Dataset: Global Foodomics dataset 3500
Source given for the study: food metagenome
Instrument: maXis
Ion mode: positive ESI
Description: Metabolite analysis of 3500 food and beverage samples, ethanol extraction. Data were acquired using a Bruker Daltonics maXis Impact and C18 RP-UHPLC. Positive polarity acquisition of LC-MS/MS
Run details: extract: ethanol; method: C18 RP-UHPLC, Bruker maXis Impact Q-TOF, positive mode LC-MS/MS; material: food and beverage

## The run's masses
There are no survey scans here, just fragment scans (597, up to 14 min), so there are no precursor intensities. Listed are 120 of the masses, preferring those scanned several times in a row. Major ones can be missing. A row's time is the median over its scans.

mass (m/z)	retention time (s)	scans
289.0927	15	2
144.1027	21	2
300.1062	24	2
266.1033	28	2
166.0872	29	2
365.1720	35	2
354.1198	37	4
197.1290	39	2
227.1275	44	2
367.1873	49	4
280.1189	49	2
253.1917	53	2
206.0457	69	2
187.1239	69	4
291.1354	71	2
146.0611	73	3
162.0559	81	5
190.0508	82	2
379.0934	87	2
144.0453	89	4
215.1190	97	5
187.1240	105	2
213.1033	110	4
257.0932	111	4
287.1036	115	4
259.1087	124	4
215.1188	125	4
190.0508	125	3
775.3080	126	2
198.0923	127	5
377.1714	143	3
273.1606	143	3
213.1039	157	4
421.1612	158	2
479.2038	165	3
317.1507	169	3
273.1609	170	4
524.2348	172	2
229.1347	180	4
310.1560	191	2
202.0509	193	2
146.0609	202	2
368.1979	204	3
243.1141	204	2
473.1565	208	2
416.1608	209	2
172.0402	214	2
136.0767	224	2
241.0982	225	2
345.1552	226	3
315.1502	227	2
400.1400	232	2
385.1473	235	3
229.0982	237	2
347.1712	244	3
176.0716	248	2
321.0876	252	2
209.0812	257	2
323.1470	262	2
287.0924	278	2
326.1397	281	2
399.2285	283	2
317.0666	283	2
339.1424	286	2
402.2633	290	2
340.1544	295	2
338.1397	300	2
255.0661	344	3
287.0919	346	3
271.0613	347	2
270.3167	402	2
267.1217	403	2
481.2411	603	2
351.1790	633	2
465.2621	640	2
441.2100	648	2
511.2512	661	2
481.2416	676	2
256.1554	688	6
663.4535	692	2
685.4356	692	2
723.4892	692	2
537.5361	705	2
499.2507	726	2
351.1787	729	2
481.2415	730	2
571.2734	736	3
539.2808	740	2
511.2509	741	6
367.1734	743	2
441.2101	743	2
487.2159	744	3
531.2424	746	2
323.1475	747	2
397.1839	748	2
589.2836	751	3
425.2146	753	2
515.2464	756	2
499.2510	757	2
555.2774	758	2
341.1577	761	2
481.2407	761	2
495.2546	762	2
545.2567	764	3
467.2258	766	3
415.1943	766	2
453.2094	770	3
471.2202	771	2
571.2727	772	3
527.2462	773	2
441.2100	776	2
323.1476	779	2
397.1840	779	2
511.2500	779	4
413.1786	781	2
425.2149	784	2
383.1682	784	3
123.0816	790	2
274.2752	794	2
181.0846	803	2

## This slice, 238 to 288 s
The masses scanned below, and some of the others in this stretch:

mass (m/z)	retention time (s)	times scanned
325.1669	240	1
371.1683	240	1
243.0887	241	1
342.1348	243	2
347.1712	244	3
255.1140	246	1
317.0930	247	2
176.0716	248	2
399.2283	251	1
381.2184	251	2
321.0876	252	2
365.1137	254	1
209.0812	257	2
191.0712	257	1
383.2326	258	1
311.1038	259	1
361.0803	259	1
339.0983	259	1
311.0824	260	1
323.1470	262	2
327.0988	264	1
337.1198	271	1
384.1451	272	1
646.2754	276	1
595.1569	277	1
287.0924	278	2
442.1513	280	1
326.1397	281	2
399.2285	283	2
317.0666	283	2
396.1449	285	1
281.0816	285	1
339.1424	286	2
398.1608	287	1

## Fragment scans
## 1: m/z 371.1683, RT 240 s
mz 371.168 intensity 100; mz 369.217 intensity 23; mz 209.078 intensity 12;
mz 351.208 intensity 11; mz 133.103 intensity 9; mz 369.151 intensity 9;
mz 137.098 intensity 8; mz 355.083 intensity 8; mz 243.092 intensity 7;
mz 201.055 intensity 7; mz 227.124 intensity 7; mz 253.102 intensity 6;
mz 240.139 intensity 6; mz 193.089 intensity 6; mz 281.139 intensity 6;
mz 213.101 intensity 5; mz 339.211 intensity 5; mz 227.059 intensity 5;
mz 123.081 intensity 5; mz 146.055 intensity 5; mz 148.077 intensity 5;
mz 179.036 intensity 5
Low-mass fragments fit 137.098 C9H13O+, 133.103 C10H13+.

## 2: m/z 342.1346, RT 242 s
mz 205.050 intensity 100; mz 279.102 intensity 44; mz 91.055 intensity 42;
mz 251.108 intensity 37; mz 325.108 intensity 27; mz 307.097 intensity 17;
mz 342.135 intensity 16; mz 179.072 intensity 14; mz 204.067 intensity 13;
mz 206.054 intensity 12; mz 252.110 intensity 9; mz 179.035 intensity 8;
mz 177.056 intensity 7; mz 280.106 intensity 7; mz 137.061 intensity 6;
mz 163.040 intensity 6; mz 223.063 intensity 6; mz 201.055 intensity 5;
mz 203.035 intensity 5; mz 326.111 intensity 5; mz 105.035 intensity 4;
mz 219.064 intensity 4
Composition C19H20NO5+; not identified further.
Peak formulas, by exact mass:
91.055: C7H7+
105.035: C7H5O+
137.061: C8H9O2+
163.040: C9H7O3+ (loss of C10H13NO2)
177.056: C10H9O3+ (loss of C9H11NO2)
179.035: C9H7O4+ (loss of C10H13NO)
179.072: C10H11O3+ (loss of C9H9NO2)
201.055: C12H9O3+ (loss of C7H11NO2)
203.035: C11H7O4+ (loss of C8H13NO)
204.067: C11H10NO3+ (loss of C8H10O2)
205.050: C11H9O4+ (loss of C8H11NO)
251.108: C17H15O2+ (loss of C2H5NO3)
279.102: C18H15O3+ (loss of CH5NO2)
307.097: C19H15O4+ (loss of H2O + NH3)
325.108: C19H17O5+ (loss of NH3)
342.135: C19H20NO5+ precursor

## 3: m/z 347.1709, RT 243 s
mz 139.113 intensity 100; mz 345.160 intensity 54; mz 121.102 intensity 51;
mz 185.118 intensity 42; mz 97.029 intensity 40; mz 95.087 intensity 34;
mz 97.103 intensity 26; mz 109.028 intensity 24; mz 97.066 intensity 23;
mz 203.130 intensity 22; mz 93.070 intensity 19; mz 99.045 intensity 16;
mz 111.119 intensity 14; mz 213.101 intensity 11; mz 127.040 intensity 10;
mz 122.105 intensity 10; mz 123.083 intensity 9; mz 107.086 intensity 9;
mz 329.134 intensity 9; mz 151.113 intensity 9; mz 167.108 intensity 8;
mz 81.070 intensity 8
Composition C16H27O8+; not identified further.
Peak formulas, by exact mass:
81.070: C6H9+
93.070: C7H9+
97.029: C5H5O2+
97.066: C6H9O+
99.045: C5H7O2+
107.086: C8H11+
121.102: C9H13+
127.040: C6H7O3+
139.113: C9H15O+
151.113: C10H15O+ (loss of C6H12O7)
167.108: C10H15O2+ (loss of C6H12O6)
185.118: C10H17O3+ (loss of C6H10O5)
203.130: C10H19O4+ (loss of C6H8O4)

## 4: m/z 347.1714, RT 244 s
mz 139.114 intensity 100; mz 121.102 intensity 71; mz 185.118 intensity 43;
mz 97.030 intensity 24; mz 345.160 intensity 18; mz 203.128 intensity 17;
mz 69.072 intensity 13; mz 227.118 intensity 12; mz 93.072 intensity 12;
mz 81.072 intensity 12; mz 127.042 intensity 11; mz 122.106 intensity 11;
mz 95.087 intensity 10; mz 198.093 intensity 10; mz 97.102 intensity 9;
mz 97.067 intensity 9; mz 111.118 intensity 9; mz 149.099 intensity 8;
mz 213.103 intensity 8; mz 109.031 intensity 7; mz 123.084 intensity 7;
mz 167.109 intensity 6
Losses from the precursor: C6H10O5 to 185.118. Low-mass fragments fit 121.102 C9H13+, 111.118 C8H15+, 97.102 C7H13+, 97.030 C5H5O2+.

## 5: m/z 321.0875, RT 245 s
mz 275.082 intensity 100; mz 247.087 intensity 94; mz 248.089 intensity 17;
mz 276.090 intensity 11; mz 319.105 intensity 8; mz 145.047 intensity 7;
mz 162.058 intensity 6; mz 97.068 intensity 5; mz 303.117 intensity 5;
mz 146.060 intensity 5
Ion formula probably C18H13N2O4+.
Ranked candidates for C18H12N2O4 [M+H]+:
2-[2-hydroxy-3-(3-oxoindol-2-yl)-1H-indol-5-yl]acetic acid, O=C(O)Cc1ccc2[nH]c(O)c(C3=Nc4ccccc4C3=O)c2c1, p=0.13
not listed, p=0.87
Peak formulas, by exact mass:
247.087: C16H11N2O+ (loss of C2H2O3)
275.082: C17H11N2O2+ (loss of CH2O2)
276.090: C17H12N2O2+•

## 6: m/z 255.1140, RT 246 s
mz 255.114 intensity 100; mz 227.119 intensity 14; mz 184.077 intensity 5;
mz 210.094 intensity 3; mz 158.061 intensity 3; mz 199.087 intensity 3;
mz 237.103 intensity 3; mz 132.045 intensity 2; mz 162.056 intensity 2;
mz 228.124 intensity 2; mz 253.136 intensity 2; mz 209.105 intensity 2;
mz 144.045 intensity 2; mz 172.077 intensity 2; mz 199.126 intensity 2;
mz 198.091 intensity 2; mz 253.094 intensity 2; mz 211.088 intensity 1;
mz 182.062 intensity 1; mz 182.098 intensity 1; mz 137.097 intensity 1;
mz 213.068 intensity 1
Formula C15H14N2O2 ([M+H]+), rings plus double bonds: 10. No structure assigned.
Peak formulas, by exact mass:
132.045: C8H6NO+ (loss of C7H9NO)
144.045: C9H6NO+ (loss of C6H9NO)
158.061: C10H8NO+ (loss of C5H7NO)
162.056: C9H8NO2+ (loss of C6H7N)
172.077: C11H10NO+ (loss of C4H5NO)
182.062: C12H8NO+ (loss of C3H7NO)
182.098: C13H12N+ (loss of C2H3NO2)
184.077: C12H10NO+ (loss of C3H5NO)
199.087: C12H11N2O+ (loss of C3H4O)
199.126: C13H15N2+ (loss of C2O2)
211.088: C13H11N2O+ (loss of C2H4O)
213.068: C12H9N2O2+ (loss of C3H6)
227.119: C14H15N2O+ (loss of CO)
237.103: C15H13N2O+ (loss of H2O)
255.114: C15H15N2O2+ precursor

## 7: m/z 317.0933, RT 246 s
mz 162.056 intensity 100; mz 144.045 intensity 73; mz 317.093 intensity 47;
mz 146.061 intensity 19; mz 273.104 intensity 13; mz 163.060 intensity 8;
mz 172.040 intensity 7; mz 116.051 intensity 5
C19H13N2O3+; most likely C19H12N2O3 as [M+H]+. No structure assigned.
Ranked candidates for C19H12N2O3 [M+H]+:
bis(8-hydroxyquinolin-2-yl)methanone, O=C(c1ccc2cccc(O)c2n1)c1ccc2cccc(O)c2n1, p=0.28
bis(5-hydroxyisoquinolin-1-yl)methanone, O=C(c1nccc2c(O)cccc12)c1nccc2c(O)cccc12, p=0.10
bis(3-hydroxyquinolin-2-yl)methanone, O=C(c1nc2ccccc2cc1O)c1nc2ccccc2cc1O, p=0.10
not listed, p=0.52
Peak formulas, by exact mass:
116.051: C8H6N+
144.045: C9H6NO+ (loss of C10H7NO2)
146.061: C9H8NO+ (loss of C10H5NO2)
162.056: C9H8NO2+ (loss of C10H5NO)
172.040: C10H6NO2+ (loss of C9H7NO)
273.104: C18H13N2O+ (loss of CO2)
317.093: C19H13N2O3+ precursor

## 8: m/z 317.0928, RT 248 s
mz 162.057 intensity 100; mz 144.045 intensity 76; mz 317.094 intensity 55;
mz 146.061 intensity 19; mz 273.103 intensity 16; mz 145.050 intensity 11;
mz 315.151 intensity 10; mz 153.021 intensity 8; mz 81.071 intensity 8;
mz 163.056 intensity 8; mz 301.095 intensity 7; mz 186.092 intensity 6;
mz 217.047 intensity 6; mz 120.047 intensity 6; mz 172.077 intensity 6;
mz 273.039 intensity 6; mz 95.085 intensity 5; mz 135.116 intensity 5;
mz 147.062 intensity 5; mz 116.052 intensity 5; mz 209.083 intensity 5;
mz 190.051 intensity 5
C19H13N2O3+; most likely C19H12N2O3 as [M+H]+. No structure assigned.
Ranked candidates for C19H12N2O3 [M+H]+:
bis(8-hydroxyquinolin-2-yl)methanone, O=C(c1ccc2cccc(O)c2n1)c1ccc2cccc(O)c2n1, p=0.28
bis(5-hydroxyisoquinolin-1-yl)methanone, O=C(c1nccc2c(O)cccc12)c1nccc2c(O)cccc12, p=0.10
bis(3-hydroxyquinolin-2-yl)methanone, O=C(c1nc2ccccc2cc1O)c1nc2ccccc2cc1O, p=0.10
not listed, p=0.52
Peak formulas, by exact mass:
144.045: C9H6NO+ (loss of C10H7NO2)
146.061: C9H8NO+ (loss of C10H5NO2)
162.057: C9H8NO2+ (loss of C10H5NO)
190.051: C10H8NO3+ (loss of C9H5N)
273.103: C18H13N2O+ (loss of CO2)
317.094: C19H13N2O3+ precursor

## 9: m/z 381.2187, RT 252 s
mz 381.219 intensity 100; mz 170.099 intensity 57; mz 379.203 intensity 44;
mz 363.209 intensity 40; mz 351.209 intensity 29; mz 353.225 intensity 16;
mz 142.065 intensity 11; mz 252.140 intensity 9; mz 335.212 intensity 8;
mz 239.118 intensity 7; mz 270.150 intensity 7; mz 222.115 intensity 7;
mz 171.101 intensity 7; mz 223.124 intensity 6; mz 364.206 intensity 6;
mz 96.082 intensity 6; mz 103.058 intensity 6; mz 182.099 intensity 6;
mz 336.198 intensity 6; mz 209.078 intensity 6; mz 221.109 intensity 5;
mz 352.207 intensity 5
Composition C23H29N2O3+; not identified further.
Peak formulas, by exact mass:
96.082: C6H10N+
142.065: C10H8N+
221.109: C15H13N2+ (loss of C8H16O3)
222.115: C12H16NO3+ (loss of C11H13N)
223.124: C15H15N2+ (loss of C8H14O3)
239.118: C15H15N2O+ (loss of C8H14O2)
252.140: C17H18NO+ (loss of C6H11NO2)
270.150: C17H20NO2+ (loss of C6H9NO)
335.212: C22H27N2O+ (loss of CH2O2)
336.198: C22H26NO2+ (loss of CH3NO)
351.209: C22H27N2O2+ (loss of CH2O)
353.225: C22H29N2O2+ (loss of CO)
363.209: C23H27N2O2+ (loss of H2O)
381.219: C23H29N2O3+ precursor

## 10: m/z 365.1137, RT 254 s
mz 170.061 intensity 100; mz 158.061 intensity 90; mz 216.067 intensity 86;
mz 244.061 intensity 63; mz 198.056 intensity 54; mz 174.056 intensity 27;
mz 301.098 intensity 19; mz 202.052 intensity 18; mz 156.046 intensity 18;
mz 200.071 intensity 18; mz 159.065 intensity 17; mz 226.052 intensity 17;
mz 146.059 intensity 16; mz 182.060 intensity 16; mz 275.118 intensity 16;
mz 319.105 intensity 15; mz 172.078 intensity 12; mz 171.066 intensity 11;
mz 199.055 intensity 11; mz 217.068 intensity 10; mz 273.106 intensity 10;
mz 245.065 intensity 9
C20H17N2O5+; most likely C20H16N2O5 as [M+H]+. No structure assigned.
Peak formulas, by exact mass:
156.046: C10H6NO+
158.061: C10H8NO+
170.061: C11H8NO+ (loss of C9H9NO4)
172.078: C11H10NO+ (loss of C9H7NO4)
174.056: C10H8NO2+ (loss of C10H9NO3)
182.060: C12H8NO+ (loss of C8H9NO4)
198.056: C12H8NO2+ (loss of C8H9NO3)
200.071: C12H10NO2+ (loss of C8H7NO3)
202.052: C11H8NO3+ (loss of C9H9NO2)
216.067: C12H10NO3+ (loss of C8H7NO2)
226.052: C13H8NO3+ (loss of C7H9NO2)
244.061: C13H10NO4+ (loss of C7H7NO)
273.106: C18H13N2O+ (loss of C2H4O4)
301.098: C19H13N2O2+ (loss of CH2O2 + H2O)

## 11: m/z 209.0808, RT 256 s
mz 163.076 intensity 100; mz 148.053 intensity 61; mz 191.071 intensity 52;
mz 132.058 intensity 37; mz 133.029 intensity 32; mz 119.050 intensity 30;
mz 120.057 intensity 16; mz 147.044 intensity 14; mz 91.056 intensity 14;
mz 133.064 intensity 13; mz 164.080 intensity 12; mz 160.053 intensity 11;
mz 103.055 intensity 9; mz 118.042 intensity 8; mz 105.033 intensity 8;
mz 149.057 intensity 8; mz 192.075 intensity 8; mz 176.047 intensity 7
Level 2: 3,4-Dimethoxycinnamic acid | C11H12O4 | [M+H]+ | COc1ccc(C=CC(=O)O)cc1OC.
Peak formulas, by exact mass:
91.056: C7H7+ benzyl/tropylium
103.055: C8H7+ (loss of C3H6O4)
119.050: C8H7O+ (loss of C3H6O3)
120.057: C8H8O+•
132.058: C9H8O+•
133.029: C8H5O2+ (loss of C3H8O2)
147.044: C9H7O2+ coumaroyl acylium
148.053: C9H8O2+•
160.053: C10H8O2+•
163.076: C10H11O2+ (loss of CH2O2)
191.071: C11H11O3+ (loss of H2O)

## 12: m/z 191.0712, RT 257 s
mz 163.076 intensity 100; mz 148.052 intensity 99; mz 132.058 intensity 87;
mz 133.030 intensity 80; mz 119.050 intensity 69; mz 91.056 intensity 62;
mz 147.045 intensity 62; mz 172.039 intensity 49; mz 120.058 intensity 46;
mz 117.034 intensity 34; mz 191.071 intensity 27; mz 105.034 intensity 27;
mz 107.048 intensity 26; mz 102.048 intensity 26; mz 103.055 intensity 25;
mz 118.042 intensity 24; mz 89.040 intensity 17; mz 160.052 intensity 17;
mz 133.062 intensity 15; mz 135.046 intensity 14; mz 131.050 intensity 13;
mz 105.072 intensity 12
Elutes with scan 11, and together they fit one molecule, C11H12O4, as [M+H]+ there and [M+H-H2O]+ here. So this ion is probably C11H11O3+.
Peak formulas, by exact mass:
89.040: C7H5+ (loss of C4H6O3)
91.056: C7H7+ (loss of C4H4O3)
102.048: C8H6+•
103.055: C8H7+ (loss of C3H4O3)
105.034: C7H5O+ (loss of C4H6O2)
117.034: C8H5O+ (loss of C3H6O2)
118.042: C8H6O+•
119.050: C8H7O+ (loss of C3H4O2)
120.058: C8H8O+•
131.050: C9H7O+ (loss of C2H4O2)
132.058: C9H8O+•
133.030: C8H5O2+ (loss of C3H6O)
135.046: C8H7O2+ (loss of C3H4O)
147.045: C9H7O2+ (loss of C2H4O)
148.052: C9H8O2+•
163.076: C10H11O2+ (loss of CO)
191.071: C11H11O3+ precursor

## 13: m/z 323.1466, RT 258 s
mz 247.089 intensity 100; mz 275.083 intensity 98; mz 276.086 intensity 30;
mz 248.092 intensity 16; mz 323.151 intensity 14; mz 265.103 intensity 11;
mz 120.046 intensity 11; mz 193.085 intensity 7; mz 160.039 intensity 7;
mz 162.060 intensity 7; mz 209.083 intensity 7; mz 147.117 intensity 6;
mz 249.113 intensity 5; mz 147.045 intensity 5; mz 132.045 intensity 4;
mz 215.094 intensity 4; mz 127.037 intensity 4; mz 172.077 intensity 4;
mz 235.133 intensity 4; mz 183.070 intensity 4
Ion formula probably C15H24NaO6+. This spectrum alone may not be enough to confirm it. Some main peaks are unassigned, so the spectrum may be mixed.

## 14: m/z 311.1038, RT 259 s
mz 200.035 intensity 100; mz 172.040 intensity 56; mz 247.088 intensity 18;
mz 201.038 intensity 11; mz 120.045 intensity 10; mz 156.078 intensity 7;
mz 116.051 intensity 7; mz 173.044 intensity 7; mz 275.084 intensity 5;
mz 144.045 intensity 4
C17H15N2O4+; most likely C17H14N2O4 as [M+H]+. No structure assigned.
Ranked candidates for C17H14N2O4 [M+H]+:
4-oxo-4-[2-(phenylcarbamoyl)anilino]but-2-enoic acid, O=C(O)C=CC(=O)Nc1ccccc1C(=O)Nc1ccccc1, p=0.15
4-oxo-4-[3-(phenylcarbamoyl)anilino]but-2-enoic acid, O=C(O)C=CC(=O)Nc1cccc(C(=O)Nc2ccccc2)c1, p=0.03
not listed, p=0.82
Peak formulas, by exact mass:
120.045: C7H6NO+ (loss of C10H9NO3)
144.045: C9H6NO+ (loss of C8H9NO3)
172.040: C10H6NO2+ (loss of C7H9NO2)
200.035: C11H6NO3+ (loss of C6H9NO)
247.088: C16H11N2O+ (loss of CH2O2 + H2O)
275.084: C17H11N2O2+ (loss of 2 H2O)

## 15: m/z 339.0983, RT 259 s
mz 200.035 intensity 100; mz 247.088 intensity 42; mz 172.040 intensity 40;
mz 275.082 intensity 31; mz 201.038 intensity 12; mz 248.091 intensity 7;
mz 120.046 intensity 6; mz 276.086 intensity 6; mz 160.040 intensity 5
Ion formula probably C18H15N2O5+. This ion alone may not settle the call.
Peak formulas, by exact mass:
120.046: C7H6NO+
160.040: C9H6NO2+ (loss of C9H9NO3)
172.040: C10H6NO2+ (loss of C8H9NO3)
200.035: C11H6NO3+ (loss of C7H9NO2)
247.088: C16H11N2O+ (loss of C2H4O4)
275.082: C17H11N2O2+ (loss of CH2O2 + H2O)

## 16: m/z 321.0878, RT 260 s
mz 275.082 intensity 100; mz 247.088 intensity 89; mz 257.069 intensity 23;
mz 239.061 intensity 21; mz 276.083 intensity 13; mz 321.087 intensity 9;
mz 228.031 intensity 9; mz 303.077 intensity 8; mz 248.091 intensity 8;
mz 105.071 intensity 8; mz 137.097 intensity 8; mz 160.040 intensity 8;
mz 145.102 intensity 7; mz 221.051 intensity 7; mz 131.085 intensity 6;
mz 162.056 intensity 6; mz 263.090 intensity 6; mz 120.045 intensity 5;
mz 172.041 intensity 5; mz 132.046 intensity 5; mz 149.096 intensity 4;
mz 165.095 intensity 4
C18H13N2O4+; most likely C18H12N2O4 as [M+H]+. No structure assigned.
Ranked candidates for C18H12N2O4 [M+H]+:
O=C1Nc2ccccc2C(=O)C1C1C(=O)Nc2ccccc2C1=O (in silico), p=0.11
O=C1Nc2ccccc2C(=O)C1=C1Nc2ccccc2C(=O)C1O (in silico), p=0.03
not listed, p=0.86
Peak formulas, by exact mass:
120.045: C7H6NO+
132.046: C8H6NO+ (loss of C10H7NO3)
160.040: C9H6NO2+ (loss of C9H7NO2)
162.056: C9H8NO2+ (loss of C9H5NO2)
172.041: C10H6NO2+ (loss of C8H7NO2)
247.088: C16H11N2O+ (loss of C2H2O3)
257.069: C14H11NO4+•
275.082: C17H11N2O2+ (loss of CH2O2)
303.077: C18H11N2O3+ (loss of H2O)
321.087: C18H13N2O4+ precursor

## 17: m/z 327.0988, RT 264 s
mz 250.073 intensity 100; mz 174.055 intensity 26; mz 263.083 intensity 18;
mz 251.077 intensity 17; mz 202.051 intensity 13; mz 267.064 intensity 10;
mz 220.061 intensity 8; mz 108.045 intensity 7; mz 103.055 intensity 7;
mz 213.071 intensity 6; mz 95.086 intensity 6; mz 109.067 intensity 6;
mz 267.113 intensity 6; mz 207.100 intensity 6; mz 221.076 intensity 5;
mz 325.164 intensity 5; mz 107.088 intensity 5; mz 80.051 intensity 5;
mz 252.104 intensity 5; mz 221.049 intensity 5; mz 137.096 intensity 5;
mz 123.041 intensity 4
Losses from the precursor: CH2O2 + H2O to 263.083. Low-mass fragments fit 109.067 C7H9O+, 103.055 C8H7+, 95.086 C7H11+, 80.051 C5H6N+.

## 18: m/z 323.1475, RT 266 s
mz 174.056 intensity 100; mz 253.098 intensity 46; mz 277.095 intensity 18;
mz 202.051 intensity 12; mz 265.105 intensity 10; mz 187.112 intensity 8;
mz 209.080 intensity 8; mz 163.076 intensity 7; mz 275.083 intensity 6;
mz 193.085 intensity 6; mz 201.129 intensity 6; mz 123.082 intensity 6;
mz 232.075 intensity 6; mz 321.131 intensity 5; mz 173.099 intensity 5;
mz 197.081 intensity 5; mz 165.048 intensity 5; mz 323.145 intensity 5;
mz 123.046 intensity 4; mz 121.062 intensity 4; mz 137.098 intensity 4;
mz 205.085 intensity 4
Ion formula probably C15H24NaO6+. This spectrum alone may not be enough to confirm it. Some main peaks are unassigned, so the spectrum may be mixed.

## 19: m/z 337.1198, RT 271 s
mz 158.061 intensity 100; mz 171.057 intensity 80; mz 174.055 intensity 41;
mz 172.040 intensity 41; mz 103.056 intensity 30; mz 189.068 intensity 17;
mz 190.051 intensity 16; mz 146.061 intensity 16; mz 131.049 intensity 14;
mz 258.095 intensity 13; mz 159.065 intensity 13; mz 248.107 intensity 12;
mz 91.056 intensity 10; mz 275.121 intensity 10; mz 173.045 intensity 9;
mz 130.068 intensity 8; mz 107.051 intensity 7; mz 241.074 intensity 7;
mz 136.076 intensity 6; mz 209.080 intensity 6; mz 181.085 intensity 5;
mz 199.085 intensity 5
C19H17N2O4+; most likely C19H16N2O4 as [M+H]+. No structure assigned.
Peak formulas, by exact mass:
91.056: C7H7+
103.056: C8H7+
136.076: C8H10NO+
146.061: C9H8NO+ (loss of C10H9NO3)
158.061: C10H8NO+ (loss of C9H9NO3)
171.057: C10H7N2O+ (loss of C9H10O3)
172.040: C10H6NO2+ (loss of C9H11NO2)
174.055: C10H8NO2+ (loss of C9H9NO2)
189.068: C10H9N2O2+ (loss of C9H8O2)
190.051: C10H8NO3+ (loss of C9H9NO)
275.121: C18H15N2O+ (loss of CH2O3)

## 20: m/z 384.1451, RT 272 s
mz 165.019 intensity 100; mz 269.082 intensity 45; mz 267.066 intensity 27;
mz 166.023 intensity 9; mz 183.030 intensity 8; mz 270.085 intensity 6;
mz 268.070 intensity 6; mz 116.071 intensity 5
Composition C21H22NO6+; not identified further. Class: Flavonoids.
Peak formulas, by exact mass:
116.071: C5H10NO2+
165.019: C8H5O4+
183.030: C8H7O5+
267.066: C16H11O4+ (loss of C5H11NO2)
269.082: C16H13O4+ (loss of C5H9NO2)

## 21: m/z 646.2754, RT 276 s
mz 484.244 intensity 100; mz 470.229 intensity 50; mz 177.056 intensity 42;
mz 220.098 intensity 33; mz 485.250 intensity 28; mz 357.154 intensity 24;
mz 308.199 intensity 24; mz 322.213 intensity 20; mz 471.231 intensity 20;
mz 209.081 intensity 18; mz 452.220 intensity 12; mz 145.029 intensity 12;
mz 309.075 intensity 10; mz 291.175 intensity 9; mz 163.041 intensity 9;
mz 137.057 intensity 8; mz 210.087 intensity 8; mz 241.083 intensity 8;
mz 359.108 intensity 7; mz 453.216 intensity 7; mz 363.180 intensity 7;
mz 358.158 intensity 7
C35H40N3O9+; most likely C35H39N3O9 as [M+H]+. No structure assigned.

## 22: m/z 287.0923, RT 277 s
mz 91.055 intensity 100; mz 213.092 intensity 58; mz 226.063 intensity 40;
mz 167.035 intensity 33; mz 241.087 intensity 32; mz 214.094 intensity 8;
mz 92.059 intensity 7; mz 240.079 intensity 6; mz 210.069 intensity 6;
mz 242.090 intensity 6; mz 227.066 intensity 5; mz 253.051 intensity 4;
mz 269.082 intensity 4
C16H15O5+; most likely C16H14O5 as [M+H]+. No structure assigned.
Peak formulas, by exact mass:
91.055: C7H7+ (loss of C9H8O5)
167.035: C8H7O4+ (loss of C8H8O)
213.092: C14H13O2+ (loss of C2H2O3)
226.063: C14H10O3+•
241.087: C15H13O3+ (loss of CH2O2)
253.051: C15H9O4+
269.082: C16H13O4+ (loss of H2O)

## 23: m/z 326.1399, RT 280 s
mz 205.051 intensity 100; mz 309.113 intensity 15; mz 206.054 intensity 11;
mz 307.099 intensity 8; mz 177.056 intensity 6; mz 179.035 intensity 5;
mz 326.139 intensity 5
Composition C19H20NO4+; not identified further.
Peak formulas, by exact mass:
177.056: C10H9O3+ (loss of C9H11NO)
179.035: C9H7O4+ (loss of C10H13N)
205.051: C11H9O4+ (loss of C8H11N)
309.113: C19H17O4+ (loss of NH3)
326.139: C19H20NO4+ precursor

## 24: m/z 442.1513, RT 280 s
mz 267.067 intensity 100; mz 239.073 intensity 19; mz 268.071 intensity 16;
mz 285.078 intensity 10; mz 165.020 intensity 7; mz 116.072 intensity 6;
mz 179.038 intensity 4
Ion formula probably C23H24NO8+.
Peak formulas, by exact mass:
116.072: C5H10NO2+
165.020: C8H5O4+
239.073: C15H11O3+
267.067: C16H11O4+ (loss of C7H13NO4)
285.078: C16H13O5+ (loss of C7H11NO3)

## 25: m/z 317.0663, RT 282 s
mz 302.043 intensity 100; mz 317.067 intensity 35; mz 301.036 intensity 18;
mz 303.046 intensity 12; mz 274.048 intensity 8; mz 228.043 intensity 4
3-O-methylquercetin, C16H12O7, [M+H]+, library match (level 2). SMILES COc1c(-c2ccc(O)c(O)c2)oc2cc(O)cc(O)c2c1=O Ambiguous: Azaleatin (COc1cc(O)cc2oc(-c3ccc(O)c(O)c3)c(O)c(=O)c12) fits too.
Peak formulas, by exact mass:
301.036: C15H9O7+ (loss of CH4)
302.043: C15H10O7+•
317.067: C16H13O7+ precursor

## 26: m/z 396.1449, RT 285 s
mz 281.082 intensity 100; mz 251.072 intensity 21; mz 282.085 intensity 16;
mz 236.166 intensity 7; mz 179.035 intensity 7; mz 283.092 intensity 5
Ion formula probably C22H22NO6+.
Peak formulas, by exact mass:
179.035: C9H7O4+
251.072: C16H11O3+ (loss of C6H11NO3)
281.082: C17H13O4+ (loss of C5H9NO2)

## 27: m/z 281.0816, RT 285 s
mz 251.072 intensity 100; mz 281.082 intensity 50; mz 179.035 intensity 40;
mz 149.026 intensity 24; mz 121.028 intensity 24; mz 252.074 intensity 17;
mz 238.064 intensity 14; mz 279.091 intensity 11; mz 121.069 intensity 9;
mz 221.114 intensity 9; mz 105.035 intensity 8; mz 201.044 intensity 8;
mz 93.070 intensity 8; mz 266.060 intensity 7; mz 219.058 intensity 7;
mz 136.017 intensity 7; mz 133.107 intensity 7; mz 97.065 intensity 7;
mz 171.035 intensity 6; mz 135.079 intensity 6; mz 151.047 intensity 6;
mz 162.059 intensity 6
Ion formula probably C17H13O4+.
Peak formulas, by exact mass:
105.035: C7H5O+ (loss of C10H8O3)
179.035: C9H7O4+ (loss of C8H6)
238.064: C15H10O3+•
251.072: C16H11O3+ (loss of CH2O)
281.082: C17H13O4+ precursor

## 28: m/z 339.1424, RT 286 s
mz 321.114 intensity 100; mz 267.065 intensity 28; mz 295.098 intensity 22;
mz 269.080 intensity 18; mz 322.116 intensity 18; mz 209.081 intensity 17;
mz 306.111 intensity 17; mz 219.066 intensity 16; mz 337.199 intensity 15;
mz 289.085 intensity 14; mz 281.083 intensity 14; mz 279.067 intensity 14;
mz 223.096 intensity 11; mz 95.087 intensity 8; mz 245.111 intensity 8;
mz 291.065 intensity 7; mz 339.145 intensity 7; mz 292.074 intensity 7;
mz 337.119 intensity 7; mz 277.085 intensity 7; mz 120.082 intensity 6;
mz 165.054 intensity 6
Low-mass fragments fit 120.082 C8H10N+, 95.087 C7H11+.

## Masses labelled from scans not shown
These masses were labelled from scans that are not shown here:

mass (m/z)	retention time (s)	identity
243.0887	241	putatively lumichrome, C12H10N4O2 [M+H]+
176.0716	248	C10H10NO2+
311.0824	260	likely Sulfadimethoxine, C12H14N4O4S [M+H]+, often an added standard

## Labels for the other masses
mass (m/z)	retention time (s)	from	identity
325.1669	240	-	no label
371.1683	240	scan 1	no label
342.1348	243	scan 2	C19H20NO5+
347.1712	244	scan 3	C16H27O8+
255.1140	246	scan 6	probably C15H14N2O2 [M+H]+
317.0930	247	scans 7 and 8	probably C19H12N2O3 [M+H]+
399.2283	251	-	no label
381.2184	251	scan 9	C23H29N2O3+
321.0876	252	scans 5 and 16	probably C18H12N2O4 [M+H]+
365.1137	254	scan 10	probably C20H16N2O5 [M+H]+
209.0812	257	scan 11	putatively 3,4-Dimethoxycinnamic acid, C11H12O4 [M+H]+
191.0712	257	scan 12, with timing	probably [M+H-H2O]+ of the molecule that gives 209.0812 (putatively 3,4-Dimethoxycinnamic acid)
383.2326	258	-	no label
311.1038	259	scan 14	probably C17H14N2O4 [M+H]+
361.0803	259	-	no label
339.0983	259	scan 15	tentatively C18H15N2O5+
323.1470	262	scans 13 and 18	tentatively C15H24NaO6+ (the spectrum may be mixed)
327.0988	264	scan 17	no label
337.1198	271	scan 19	probably C19H16N2O4 [M+H]+
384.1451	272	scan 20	C21H22NO6+
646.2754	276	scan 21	probably C35H39N3O9 [M+H]+
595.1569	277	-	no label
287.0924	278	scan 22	probably C16H14O5 [M+H]+
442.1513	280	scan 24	tentatively C23H24NO8+
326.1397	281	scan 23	C19H20NO4+
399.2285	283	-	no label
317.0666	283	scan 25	putatively 3-O-methylquercetin or an isomer, C16H12O7 [M+H]+
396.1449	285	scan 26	tentatively C22H22NO6+
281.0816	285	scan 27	tentatively C17H13O4+
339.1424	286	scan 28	no label
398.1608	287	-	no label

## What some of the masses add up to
- At 257 s, 2 masses probably come from one molecule, putatively 3,4-Dimethoxycinnamic acid (C11H12O4): 209.0812 [M+H]+ and 191.0712 [M+H-H2O]+.